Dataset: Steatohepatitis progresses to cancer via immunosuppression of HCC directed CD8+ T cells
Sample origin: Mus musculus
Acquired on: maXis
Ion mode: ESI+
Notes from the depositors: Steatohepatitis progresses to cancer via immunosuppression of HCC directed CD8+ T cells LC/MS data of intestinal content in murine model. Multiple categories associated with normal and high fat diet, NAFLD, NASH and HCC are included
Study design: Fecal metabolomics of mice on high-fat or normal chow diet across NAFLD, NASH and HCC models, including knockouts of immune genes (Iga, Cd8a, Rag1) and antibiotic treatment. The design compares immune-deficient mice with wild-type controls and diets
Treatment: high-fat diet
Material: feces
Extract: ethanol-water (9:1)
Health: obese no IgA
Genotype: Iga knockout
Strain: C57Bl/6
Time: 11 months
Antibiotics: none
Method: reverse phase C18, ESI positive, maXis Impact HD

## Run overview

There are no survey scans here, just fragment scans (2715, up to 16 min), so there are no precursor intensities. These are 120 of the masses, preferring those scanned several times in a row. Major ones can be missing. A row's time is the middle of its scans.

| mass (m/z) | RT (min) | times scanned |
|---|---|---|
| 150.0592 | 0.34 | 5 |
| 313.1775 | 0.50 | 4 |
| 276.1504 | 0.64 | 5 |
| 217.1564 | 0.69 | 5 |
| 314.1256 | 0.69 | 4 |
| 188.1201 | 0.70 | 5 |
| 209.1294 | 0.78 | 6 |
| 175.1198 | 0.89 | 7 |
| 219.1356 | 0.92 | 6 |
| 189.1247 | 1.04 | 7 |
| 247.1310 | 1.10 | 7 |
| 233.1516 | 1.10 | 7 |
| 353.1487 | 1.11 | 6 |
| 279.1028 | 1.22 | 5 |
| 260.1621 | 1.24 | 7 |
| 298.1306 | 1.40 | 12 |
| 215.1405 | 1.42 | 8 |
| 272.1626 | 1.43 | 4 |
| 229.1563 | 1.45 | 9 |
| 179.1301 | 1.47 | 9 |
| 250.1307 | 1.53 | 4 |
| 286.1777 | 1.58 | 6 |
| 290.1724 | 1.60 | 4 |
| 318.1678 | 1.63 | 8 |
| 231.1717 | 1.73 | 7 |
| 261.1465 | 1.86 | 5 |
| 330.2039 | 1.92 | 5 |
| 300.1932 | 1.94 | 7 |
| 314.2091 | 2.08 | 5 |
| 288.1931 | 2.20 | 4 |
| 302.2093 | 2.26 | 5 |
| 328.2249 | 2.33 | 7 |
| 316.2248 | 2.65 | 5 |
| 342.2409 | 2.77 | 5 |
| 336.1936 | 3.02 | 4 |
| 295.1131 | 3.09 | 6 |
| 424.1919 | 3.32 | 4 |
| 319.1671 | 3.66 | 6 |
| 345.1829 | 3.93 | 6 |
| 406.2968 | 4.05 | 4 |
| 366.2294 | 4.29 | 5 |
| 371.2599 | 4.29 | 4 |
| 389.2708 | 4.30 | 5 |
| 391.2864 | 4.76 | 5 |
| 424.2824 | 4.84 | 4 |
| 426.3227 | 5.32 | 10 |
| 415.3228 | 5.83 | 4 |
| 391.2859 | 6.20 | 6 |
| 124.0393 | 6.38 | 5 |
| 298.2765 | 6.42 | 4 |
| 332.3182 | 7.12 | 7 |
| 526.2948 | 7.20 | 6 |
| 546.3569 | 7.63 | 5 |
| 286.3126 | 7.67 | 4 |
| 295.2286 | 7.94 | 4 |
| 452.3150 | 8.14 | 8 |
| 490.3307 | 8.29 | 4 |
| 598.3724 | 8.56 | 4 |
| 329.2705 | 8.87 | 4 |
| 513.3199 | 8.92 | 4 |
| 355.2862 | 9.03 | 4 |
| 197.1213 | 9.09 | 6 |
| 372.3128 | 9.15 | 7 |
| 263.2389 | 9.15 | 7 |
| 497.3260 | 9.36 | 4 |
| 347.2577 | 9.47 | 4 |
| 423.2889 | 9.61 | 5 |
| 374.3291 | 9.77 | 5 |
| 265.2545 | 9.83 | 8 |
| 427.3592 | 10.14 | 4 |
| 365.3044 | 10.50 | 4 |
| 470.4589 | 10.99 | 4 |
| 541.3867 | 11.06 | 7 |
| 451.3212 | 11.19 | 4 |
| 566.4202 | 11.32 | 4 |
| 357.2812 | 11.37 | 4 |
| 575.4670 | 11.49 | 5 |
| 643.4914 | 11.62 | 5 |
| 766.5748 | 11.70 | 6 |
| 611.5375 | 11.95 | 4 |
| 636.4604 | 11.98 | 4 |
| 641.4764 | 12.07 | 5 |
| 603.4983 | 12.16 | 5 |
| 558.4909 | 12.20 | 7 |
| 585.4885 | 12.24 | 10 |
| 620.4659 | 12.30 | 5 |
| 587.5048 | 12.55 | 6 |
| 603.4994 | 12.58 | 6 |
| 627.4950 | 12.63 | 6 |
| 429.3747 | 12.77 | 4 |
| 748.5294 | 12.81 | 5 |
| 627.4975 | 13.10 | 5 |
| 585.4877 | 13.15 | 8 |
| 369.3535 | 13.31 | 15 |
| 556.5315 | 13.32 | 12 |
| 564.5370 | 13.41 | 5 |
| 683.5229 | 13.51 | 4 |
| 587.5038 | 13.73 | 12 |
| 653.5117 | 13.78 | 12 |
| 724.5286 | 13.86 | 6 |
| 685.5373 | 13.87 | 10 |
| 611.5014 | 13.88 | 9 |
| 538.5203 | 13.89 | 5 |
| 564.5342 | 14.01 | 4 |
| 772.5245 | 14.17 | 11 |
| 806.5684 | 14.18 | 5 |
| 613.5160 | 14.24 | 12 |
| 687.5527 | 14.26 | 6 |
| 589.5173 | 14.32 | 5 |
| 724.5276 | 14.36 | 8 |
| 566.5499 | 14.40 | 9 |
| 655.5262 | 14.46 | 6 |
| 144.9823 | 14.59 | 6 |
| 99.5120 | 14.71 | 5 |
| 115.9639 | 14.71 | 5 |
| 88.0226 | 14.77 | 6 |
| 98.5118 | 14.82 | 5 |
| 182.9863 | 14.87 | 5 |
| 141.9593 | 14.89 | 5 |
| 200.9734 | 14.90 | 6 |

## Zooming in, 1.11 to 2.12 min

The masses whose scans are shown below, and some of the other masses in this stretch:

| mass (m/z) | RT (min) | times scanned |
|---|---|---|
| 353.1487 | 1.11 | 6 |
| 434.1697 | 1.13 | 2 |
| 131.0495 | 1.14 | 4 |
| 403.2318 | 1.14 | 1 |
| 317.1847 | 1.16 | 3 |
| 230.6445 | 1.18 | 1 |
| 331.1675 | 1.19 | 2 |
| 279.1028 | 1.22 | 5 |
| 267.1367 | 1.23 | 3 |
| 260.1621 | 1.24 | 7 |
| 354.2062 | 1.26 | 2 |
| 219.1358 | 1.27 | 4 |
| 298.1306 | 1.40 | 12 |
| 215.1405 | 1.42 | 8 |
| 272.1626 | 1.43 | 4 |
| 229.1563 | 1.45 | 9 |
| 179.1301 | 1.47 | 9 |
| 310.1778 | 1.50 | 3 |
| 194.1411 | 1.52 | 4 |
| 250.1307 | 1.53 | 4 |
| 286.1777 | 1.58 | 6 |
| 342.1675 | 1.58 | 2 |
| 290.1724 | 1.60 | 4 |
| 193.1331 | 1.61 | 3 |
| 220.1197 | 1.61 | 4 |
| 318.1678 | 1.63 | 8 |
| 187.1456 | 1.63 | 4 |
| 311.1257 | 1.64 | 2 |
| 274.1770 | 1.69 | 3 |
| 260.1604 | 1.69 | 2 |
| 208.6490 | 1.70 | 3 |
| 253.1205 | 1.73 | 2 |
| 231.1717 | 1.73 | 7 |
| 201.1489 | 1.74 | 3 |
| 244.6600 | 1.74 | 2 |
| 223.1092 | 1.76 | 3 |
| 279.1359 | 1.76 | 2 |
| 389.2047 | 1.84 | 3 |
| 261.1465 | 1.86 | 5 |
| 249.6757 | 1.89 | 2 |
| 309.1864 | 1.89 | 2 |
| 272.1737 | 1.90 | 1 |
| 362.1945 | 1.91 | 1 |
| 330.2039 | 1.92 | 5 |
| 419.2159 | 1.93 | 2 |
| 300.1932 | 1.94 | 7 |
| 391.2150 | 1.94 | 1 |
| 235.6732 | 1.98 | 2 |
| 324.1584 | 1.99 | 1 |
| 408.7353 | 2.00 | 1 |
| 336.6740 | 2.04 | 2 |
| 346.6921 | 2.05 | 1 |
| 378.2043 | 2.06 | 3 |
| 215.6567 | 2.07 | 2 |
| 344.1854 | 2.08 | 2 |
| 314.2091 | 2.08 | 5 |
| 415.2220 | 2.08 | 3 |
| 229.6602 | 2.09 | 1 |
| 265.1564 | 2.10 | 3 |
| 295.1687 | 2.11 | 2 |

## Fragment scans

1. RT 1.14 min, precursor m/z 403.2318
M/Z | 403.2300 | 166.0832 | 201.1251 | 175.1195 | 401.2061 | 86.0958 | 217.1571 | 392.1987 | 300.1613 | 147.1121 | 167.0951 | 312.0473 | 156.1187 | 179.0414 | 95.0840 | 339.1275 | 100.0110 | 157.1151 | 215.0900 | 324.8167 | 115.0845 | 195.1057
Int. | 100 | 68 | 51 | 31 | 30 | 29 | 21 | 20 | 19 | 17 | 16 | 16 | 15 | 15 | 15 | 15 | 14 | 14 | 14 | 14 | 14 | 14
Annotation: By mass alone: 147.1121 C6H15N2O2+, 86.0958 C5H12N+.

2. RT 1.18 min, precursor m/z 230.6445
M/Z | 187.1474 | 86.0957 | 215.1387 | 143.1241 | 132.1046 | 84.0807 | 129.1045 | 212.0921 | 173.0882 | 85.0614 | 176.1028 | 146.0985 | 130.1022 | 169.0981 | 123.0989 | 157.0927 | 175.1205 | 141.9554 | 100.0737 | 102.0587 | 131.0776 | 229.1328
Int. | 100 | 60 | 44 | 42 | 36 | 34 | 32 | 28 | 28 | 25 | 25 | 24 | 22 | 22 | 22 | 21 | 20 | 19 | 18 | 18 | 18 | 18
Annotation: Unknown.

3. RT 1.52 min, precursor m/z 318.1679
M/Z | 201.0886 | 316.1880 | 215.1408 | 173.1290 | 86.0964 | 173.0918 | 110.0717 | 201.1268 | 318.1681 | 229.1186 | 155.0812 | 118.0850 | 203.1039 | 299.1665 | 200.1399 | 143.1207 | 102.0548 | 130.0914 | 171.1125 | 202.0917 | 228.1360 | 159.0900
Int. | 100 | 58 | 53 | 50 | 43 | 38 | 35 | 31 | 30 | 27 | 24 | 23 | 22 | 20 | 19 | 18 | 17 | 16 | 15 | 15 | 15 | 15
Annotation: C13H24N3O6+; most likely C13H23N3O6 as [M+H]+. No structure assigned. A better scan would help confirm this. Confidence 0.80.
Fragment ions: 318.1681 = precursor | 229.1186 = C10H17N2O4+ | 215.1408 = C10H19N2O3+ | 203.1039 = C8H15N2O4+ | 201.0886 = C8H13N2O4+ | 200.1399 = C9H18N3O2+ | 173.1290 = C8H17N2O2+ | 173.0918 = C7H13N2O3+ | 171.1125 = C8H15N2O2+ | 155.0812 = C7H11N2O2+ | 118.0850 = C5H12NO2+ | 110.0717 = C5H8N3+ | 102.0548 = C4H8NO2+ | 86.0964 = C5H12N+

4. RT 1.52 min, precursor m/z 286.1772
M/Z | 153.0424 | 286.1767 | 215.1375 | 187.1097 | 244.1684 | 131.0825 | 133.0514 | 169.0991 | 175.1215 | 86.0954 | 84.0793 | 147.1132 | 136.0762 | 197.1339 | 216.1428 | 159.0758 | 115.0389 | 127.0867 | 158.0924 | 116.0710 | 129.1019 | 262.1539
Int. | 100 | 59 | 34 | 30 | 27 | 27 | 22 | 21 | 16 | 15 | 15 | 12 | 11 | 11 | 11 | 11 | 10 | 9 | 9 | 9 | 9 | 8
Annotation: [M+H]+ of C13H23N3O4; a weak lead is Ala-Pro-Val, CC(N)C(=O)N1CCCC1C(=O)NC(C(=O)O)C(C)C or something close to it. A better scan would help confirm this. Confidence 0.55.
Fragment ions: 286.1767 = precursor | 215.1375 = C10H19N2O3+ | 175.1215 = C11H15N2+ | 159.0758 = C6H11N2O3+ | 158.0924 = C6H12N3O2+ | 147.1132 = C6H15N2O2+ | 136.0762 = C8H10NO+ | 131.0825 = C5H11N2O2+ | 129.1019 = C6H13N2O+ | 127.0867 = C6H11N2O+ | 116.0710 = C5H10NO2+ | 115.0389 = C5H7O3+ | 86.0954 = C5H12N+ | 84.0793 = C5H10N+

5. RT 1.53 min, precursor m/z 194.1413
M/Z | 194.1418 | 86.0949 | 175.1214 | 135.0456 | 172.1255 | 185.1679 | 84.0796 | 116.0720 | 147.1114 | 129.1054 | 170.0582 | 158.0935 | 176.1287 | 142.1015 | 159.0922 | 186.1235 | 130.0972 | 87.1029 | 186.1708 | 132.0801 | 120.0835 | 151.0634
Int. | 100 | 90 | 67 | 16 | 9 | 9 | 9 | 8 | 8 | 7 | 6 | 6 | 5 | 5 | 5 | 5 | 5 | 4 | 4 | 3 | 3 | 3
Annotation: Unassigned.

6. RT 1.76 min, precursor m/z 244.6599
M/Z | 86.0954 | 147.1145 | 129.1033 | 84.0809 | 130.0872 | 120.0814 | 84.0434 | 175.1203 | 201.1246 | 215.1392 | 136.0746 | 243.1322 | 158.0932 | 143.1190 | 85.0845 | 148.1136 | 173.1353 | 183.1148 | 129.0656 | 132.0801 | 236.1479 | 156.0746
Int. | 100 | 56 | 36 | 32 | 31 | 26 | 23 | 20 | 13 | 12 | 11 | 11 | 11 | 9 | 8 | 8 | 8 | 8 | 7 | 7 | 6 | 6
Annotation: Unassigned.

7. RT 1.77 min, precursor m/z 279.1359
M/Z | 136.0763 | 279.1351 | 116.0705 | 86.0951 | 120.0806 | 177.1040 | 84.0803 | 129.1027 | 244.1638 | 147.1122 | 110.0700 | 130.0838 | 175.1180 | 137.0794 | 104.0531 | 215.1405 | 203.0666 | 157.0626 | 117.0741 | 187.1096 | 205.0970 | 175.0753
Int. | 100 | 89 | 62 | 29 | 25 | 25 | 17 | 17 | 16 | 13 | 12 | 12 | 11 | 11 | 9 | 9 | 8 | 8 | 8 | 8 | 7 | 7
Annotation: [M+H]+ of C14H18N2O4; a weak lead is tyrosyl-proline, NC(Cc1ccc(O)cc1)C(=O)N1CCCC1C(=O)O or something close to it. Confidence 0.65. Likely class: Carboxylic acids and derivatives.
Fragment ions: 279.1351 = precursor | 205.0970 = C11H13N2O2+ | 187.1096 = C8H15N2O3+ | 177.1040 = C10H13N2O+ | 175.0753 = C11H11O2+ | 147.1122 = C6H15N2O2+ | 136.0763 = C8H10NO+ | 129.1027 = C6H13N2O+ | 120.0806 = C8H10N+ | 116.0705 = C5H10NO2+ | 86.0951 = C5H12N+ | 84.0803 = C5H10N+

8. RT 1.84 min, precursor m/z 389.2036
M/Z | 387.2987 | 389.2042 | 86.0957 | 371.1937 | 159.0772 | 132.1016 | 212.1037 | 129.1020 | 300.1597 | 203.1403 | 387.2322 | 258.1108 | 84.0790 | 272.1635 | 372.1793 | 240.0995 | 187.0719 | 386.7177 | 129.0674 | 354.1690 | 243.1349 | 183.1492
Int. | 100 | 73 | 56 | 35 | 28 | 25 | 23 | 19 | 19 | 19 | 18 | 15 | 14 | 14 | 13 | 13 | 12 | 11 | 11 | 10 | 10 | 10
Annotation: C16H29N4O7+; most likely C16H28N4O7 as [M+H]+. No structure assigned. Confidence 0.73.
Fragment ions: 389.2042 = precursor | 372.1793 = C16H26N3O7+ | 371.1937 = C16H27N4O6+ | 354.1690 = C16H24N3O6+ | 243.1349 = C11H19N2O4+ | 212.1037 = C9H14N3O3+ | 203.1403 = C9H19N2O3+ | 187.0719 = C7H11N2O4+ | 183.1492 = C10H19N2O+ | 159.0772 = C6H11N2O3+ | 132.1016 = C6H14NO2+ | 129.1020 = C6H13N2O+ | 129.0674 = C5H9N2O2+ | 86.0957 = C5H12N+

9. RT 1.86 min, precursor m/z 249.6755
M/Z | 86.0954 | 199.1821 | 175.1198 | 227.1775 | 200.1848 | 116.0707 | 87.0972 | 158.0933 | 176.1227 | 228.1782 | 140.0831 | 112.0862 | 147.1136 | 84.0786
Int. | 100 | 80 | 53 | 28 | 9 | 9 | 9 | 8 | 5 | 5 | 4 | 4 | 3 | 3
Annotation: No annotation.

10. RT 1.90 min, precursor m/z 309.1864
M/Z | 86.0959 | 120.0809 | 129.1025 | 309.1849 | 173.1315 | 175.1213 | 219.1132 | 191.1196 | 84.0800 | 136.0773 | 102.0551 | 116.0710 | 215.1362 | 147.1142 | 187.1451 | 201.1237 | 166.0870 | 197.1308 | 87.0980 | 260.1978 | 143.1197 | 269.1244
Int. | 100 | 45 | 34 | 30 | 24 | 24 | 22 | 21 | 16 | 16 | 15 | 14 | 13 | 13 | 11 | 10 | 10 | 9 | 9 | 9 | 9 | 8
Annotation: By mass alone: 120.0809 C8H10N+, 116.0710 C5H10NO2+, 102.0551 C4H8NO2+, 86.0959 C5H12N+, 84.0800 C5H10N+.

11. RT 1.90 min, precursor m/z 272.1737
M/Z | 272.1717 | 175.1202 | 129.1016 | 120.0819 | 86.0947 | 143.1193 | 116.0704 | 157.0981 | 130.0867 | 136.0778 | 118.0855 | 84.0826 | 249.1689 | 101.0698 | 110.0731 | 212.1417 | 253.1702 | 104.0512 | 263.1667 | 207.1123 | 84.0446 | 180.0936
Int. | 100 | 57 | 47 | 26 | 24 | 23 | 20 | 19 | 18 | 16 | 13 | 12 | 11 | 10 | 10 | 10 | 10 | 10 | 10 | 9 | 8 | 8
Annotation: Tentative composition C11H22N5O3+. Confidence 0.53.
Fragment ions: 272.1717 = precursor | 157.0981 = C7H13N2O2+ | 143.1193 = C7H15N2O+ | 130.0867 = C6H12NO2+ | 129.1016 = C6H13N2O+ | 120.0819 = C8H10N+ | 118.0855 = C5H12NO2+ | 116.0704 = C5H10NO2+ | 84.0446 = C4H6NO+

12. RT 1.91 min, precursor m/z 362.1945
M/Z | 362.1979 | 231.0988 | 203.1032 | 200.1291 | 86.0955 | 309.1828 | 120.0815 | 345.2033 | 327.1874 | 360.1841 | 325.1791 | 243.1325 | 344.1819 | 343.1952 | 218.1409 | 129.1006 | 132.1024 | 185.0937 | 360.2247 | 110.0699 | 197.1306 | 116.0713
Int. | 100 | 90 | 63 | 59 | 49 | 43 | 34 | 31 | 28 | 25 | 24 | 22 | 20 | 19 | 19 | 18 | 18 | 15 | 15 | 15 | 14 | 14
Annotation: Mass differences fit H2O to 344.1819. By mass alone: 120.0815 C8H10N+, 116.0713 C5H10NO2+, 86.0955 C5H12N+.

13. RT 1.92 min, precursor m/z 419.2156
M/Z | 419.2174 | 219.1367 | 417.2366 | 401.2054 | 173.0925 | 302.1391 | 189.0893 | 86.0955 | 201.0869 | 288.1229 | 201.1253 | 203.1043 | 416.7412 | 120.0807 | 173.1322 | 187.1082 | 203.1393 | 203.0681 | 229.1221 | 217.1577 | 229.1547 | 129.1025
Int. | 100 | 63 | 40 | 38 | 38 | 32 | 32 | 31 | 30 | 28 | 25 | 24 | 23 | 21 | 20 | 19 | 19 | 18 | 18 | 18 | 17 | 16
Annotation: C17H31N4O8+; most likely C17H30N4O8 as [M+H]+. No structure assigned. Confidence 0.79.
Fragment ions: 419.2174 = precursor | 401.2054 = C17H29N4O7+ | 288.1229 = C16H18NO4+ | 229.1547 = C11H21N2O3+ | 229.1221 = C15H17O2+ | 217.1577 = C15H21O+ | 203.1393 = C9H19N2O3+ | 203.1043 = C8H15N2O4+ | 203.0681 = C7H11N2O5+ | 201.1253 = C9H17N2O3+ | 201.0869 = C8H13N2O4+ | 187.1082 = C8H15N2O3+ | 173.1322 = C13H17+ | 173.0925 = C7H13N2O3+ | 129.1025 = C6H13N2O+ | 120.0807 = C8H10N+ | 86.0955 = C5H12N+

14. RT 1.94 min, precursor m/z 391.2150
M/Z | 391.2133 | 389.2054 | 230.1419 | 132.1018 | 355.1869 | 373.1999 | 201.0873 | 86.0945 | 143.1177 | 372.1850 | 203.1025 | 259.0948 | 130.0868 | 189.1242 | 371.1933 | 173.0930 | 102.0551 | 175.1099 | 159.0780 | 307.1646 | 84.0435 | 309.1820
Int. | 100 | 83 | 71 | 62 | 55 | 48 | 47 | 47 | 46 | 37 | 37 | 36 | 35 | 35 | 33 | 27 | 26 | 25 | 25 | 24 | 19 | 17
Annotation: By mass alone: 102.0551 C4H8NO2+.

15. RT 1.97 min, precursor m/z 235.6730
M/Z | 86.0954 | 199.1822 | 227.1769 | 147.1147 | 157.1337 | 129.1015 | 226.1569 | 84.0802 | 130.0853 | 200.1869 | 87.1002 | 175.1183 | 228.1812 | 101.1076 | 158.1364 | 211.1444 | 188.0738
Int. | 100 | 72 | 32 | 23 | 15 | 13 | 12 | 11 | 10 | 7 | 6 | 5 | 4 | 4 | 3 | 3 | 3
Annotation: No annotation.

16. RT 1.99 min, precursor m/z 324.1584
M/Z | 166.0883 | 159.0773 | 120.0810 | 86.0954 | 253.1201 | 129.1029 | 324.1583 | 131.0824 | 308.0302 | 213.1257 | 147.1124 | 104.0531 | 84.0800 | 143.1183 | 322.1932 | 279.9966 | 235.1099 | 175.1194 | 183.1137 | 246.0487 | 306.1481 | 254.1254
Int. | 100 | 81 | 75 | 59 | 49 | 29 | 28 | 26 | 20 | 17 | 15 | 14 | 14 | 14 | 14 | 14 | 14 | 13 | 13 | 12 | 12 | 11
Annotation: Composition C15H22N3O5+; not identified further. Confidence 1.00.
Fragment ions: 324.1583 = precursor | 253.1201 = C12H17N2O4+ | 183.1137 = C9H15N2O2+ | 159.0773 = C6H11N2O3+ | 147.1124 = C6H15N2O2+ | 143.1183 = C7H15N2O+ | 131.0824 = C5H11N2O2+ | 129.1029 = C6H13N2O+ | 120.0810 = C8H10N+ | 86.0954 = C5H12N+ | 84.0800 = C5H10N+

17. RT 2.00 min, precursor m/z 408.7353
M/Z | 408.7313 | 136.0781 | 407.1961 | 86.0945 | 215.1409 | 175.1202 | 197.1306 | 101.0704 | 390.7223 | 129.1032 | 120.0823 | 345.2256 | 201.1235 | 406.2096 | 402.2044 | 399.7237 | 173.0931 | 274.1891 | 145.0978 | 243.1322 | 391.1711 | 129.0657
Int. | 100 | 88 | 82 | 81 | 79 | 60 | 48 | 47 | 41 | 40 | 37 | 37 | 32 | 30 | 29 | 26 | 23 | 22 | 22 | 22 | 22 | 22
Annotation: Mass differences fit H2O to 390.7223. By mass alone: 101.0704 C4H9N2O+.

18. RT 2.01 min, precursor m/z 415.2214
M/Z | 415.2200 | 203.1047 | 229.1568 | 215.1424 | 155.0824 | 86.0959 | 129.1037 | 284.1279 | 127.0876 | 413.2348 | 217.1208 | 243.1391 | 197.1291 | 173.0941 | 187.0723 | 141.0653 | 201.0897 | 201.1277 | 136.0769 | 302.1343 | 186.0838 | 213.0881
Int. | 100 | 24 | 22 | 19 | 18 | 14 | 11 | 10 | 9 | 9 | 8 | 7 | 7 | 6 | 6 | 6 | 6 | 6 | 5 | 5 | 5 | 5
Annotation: C18H31N4O7+; most likely C18H30N4O7 as [M+H]+. No structure assigned. A better scan would help confirm this. Confidence 0.82.
Fragment ions: 415.2200 = precursor | 302.1343 = C12H20N3O6+ | 284.1279 = C17H18NO3+ | 243.1391 = C16H19O2+ | 215.1424 = C15H19O+ | 213.0881 = C9H13N2O4+ | 201.1277 = C14H17O+ | 197.1291 = C10H17N2O2+ | 187.0723 = C7H11N2O4+ | 155.0824 = C7H11N2O2+ | 141.0653 = C6H9N2O2+ | 136.0769 = C8H10NO+ | 129.1037 = C6H13N2O+ | 127.0876 = C6H11N2O+ | 86.0959 = C5H12N+

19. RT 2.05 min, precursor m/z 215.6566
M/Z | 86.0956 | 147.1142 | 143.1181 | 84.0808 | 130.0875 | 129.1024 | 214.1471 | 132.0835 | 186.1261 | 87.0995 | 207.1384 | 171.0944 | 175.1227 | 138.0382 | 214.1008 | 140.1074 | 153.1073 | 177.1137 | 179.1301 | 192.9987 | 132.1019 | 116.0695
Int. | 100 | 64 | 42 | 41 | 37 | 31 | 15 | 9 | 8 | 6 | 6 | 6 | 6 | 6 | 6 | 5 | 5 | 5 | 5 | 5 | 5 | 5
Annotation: No confident match or formula.

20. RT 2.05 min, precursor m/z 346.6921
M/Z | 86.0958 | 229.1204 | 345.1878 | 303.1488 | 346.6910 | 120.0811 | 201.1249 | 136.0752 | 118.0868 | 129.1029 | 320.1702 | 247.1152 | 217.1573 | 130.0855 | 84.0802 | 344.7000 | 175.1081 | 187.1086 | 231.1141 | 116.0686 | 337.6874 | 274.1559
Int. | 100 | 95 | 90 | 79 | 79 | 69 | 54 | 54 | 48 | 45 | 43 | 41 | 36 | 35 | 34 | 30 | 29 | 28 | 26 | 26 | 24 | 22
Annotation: By mass alone: 120.0811 C8H10N+, 118.0868 C5H12NO2+, 86.0958 C5H12N+, 84.0802 C5H10N+.

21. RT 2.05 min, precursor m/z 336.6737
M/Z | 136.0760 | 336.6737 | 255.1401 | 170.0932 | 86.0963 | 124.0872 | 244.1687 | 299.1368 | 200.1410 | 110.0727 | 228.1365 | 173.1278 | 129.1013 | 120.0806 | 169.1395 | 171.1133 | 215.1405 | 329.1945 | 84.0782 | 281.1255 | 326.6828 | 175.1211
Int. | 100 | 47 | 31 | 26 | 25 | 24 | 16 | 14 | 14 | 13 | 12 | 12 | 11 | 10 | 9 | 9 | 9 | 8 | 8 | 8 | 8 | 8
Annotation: By mass alone: 86.0963 C5H12N+.

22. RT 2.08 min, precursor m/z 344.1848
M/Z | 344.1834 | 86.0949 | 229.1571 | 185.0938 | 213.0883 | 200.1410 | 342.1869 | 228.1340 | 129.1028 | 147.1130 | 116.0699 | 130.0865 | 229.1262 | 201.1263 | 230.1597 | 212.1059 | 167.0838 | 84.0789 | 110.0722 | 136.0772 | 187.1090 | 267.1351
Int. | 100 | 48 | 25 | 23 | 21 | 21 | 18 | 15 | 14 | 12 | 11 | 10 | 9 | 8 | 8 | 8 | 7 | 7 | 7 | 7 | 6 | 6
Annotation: Tentative composition C15H26N3O6+. A better scan would help confirm this. Confidence 0.70.
Fragment ions: 344.1834 = precursor | 267.1351 = C13H19N2O4+ | 228.1340 = C10H18N3O3+ | 213.0883 = C9H13N2O4+ | 212.1059 = C14H14NO+ | 187.1090 = C8H15N2O3+ | 185.0938 = C8H13N2O3+ | 147.1130 = C6H15N2O2+ | 136.0772 = C8H10NO+ | 130.0865 = C6H12NO2+ | 129.1028 = C6H13N2O+ | 116.0699 = C5H10NO2+ | 110.0722 = C5H8N3+ | 86.0949 = C5H12N+

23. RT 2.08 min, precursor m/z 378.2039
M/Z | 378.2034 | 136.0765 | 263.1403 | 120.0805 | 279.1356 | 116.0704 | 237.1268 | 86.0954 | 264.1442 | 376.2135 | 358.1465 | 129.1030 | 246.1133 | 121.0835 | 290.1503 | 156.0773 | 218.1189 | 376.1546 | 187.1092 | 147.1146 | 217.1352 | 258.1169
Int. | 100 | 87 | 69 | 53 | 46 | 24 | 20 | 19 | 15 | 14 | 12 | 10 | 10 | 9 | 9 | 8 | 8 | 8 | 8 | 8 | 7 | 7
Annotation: [M+H]+ of C19H27N3O5; a weak lead is Tyr-Val-Pro, CC(C)C(NC(=O)C(N)Cc1ccc(O)cc1)C(=O)N1CCCC1C(=O)O or something close to it. Confidence 0.51. Likely class: Carboxylic acids and derivatives.
Fragment ions: 378.2034 = precursor | 290.1503 = C15H20N3O3+ | 279.1356 = C14H19N2O4+ | 263.1403 = C14H19N2O3+ | 246.1133 = C14H16NO3+ | 237.1268 = C17H17O+ | 218.1189 = C13H16NO2+ | 217.1352 = C13H17N2O+ | 187.1092 = C8H15N2O3+ | 156.0773 = C6H10N3O2+ | 136.0765 = C8H10NO+ | 129.1030 = C6H13N2O+ | 120.0805 = C8H10N+ | 116.0704 = C5H10NO2+ | 86.0954 = C5H12N+
Possible structures for C19H27N3O5 [M+H]+ (probability): Tyr-Val-Pro, CC(C)C(NC(=O)C(N)Cc1ccc(O)cc1)C(=O)N1CCCC1C(=O)O 0.11 | Val-Tyr-Pro, CC(C)C(N)C(=O)NC(Cc1ccc(O)cc1)C(=O)N1CCCC1C(=O)O 0.08 | other 0.81

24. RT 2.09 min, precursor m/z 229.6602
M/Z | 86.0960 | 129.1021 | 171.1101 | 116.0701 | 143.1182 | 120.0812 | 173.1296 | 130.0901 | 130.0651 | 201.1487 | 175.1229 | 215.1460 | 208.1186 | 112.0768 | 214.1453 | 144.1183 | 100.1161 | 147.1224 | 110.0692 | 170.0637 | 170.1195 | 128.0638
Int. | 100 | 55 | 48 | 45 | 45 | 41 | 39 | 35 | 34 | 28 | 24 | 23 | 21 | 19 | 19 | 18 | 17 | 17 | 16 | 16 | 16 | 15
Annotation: No confident match or formula.

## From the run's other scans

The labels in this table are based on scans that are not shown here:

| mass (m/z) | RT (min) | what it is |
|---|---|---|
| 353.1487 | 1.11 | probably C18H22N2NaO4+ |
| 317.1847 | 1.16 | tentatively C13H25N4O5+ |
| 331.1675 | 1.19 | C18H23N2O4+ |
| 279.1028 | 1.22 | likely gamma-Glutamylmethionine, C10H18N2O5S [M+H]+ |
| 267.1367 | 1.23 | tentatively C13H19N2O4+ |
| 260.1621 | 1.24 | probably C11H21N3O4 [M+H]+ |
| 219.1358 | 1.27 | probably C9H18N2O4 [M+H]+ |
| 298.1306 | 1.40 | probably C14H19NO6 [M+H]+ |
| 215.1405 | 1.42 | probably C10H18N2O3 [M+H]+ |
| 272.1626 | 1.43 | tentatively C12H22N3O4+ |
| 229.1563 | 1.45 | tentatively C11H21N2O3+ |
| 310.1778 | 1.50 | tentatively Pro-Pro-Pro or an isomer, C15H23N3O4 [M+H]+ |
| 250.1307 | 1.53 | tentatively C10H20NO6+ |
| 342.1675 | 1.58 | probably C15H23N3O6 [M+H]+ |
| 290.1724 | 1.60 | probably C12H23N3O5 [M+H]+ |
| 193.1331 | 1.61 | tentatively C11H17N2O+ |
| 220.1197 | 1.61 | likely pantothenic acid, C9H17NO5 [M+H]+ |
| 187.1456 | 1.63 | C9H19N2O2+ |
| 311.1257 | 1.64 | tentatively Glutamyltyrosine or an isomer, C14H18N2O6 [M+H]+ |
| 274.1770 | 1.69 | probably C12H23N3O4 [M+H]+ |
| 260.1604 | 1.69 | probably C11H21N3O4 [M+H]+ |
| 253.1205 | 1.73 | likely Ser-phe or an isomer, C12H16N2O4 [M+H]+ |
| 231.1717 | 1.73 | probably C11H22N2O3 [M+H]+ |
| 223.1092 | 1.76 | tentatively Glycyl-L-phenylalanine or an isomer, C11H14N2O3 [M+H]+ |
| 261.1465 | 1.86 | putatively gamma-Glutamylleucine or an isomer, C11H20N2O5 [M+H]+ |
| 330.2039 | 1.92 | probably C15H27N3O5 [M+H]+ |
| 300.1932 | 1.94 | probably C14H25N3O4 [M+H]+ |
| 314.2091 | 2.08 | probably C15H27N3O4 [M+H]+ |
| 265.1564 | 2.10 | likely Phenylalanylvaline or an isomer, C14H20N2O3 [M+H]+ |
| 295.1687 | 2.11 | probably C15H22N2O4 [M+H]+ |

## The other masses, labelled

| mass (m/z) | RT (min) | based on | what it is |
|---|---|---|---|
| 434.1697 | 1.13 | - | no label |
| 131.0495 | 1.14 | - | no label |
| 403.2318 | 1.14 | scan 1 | no label |
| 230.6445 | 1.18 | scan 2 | no label |
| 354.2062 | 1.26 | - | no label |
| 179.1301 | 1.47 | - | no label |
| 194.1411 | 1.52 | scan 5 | no label |
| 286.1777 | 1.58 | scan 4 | tentatively Ala-Pro-Val or an isomer, C13H23N3O4 [M+H]+ |
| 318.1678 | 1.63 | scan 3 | probably C13H23N3O6 [M+H]+ |
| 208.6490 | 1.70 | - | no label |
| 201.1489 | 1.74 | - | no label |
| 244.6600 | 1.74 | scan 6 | no label |
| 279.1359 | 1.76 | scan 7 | tentatively tyrosyl-proline or an isomer, C14H18N2O4 [M+H]+ |
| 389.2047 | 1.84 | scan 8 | probably C16H28N4O7 [M+H]+ |
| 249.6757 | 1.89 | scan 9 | no label |
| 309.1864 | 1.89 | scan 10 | no label |
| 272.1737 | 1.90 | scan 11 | tentatively C11H22N5O3+ |
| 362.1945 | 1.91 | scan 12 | no label |
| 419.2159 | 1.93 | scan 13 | probably C17H30N4O8 [M+H]+ |
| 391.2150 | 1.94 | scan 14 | no label |
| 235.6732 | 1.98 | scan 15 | no label |
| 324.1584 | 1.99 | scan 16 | C15H22N3O5+ |
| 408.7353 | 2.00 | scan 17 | no label |
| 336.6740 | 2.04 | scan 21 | no label |
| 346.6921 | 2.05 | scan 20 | no label |
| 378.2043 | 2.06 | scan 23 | tentatively Tyr-Val-Pro or an isomer, C19H27N3O5 [M+H]+ |
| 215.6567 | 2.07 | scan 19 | no label |
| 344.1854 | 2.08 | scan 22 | tentatively C15H26N3O6+ |
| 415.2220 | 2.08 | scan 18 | probably C18H30N4O7 [M+H]+ |
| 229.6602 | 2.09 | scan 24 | no label |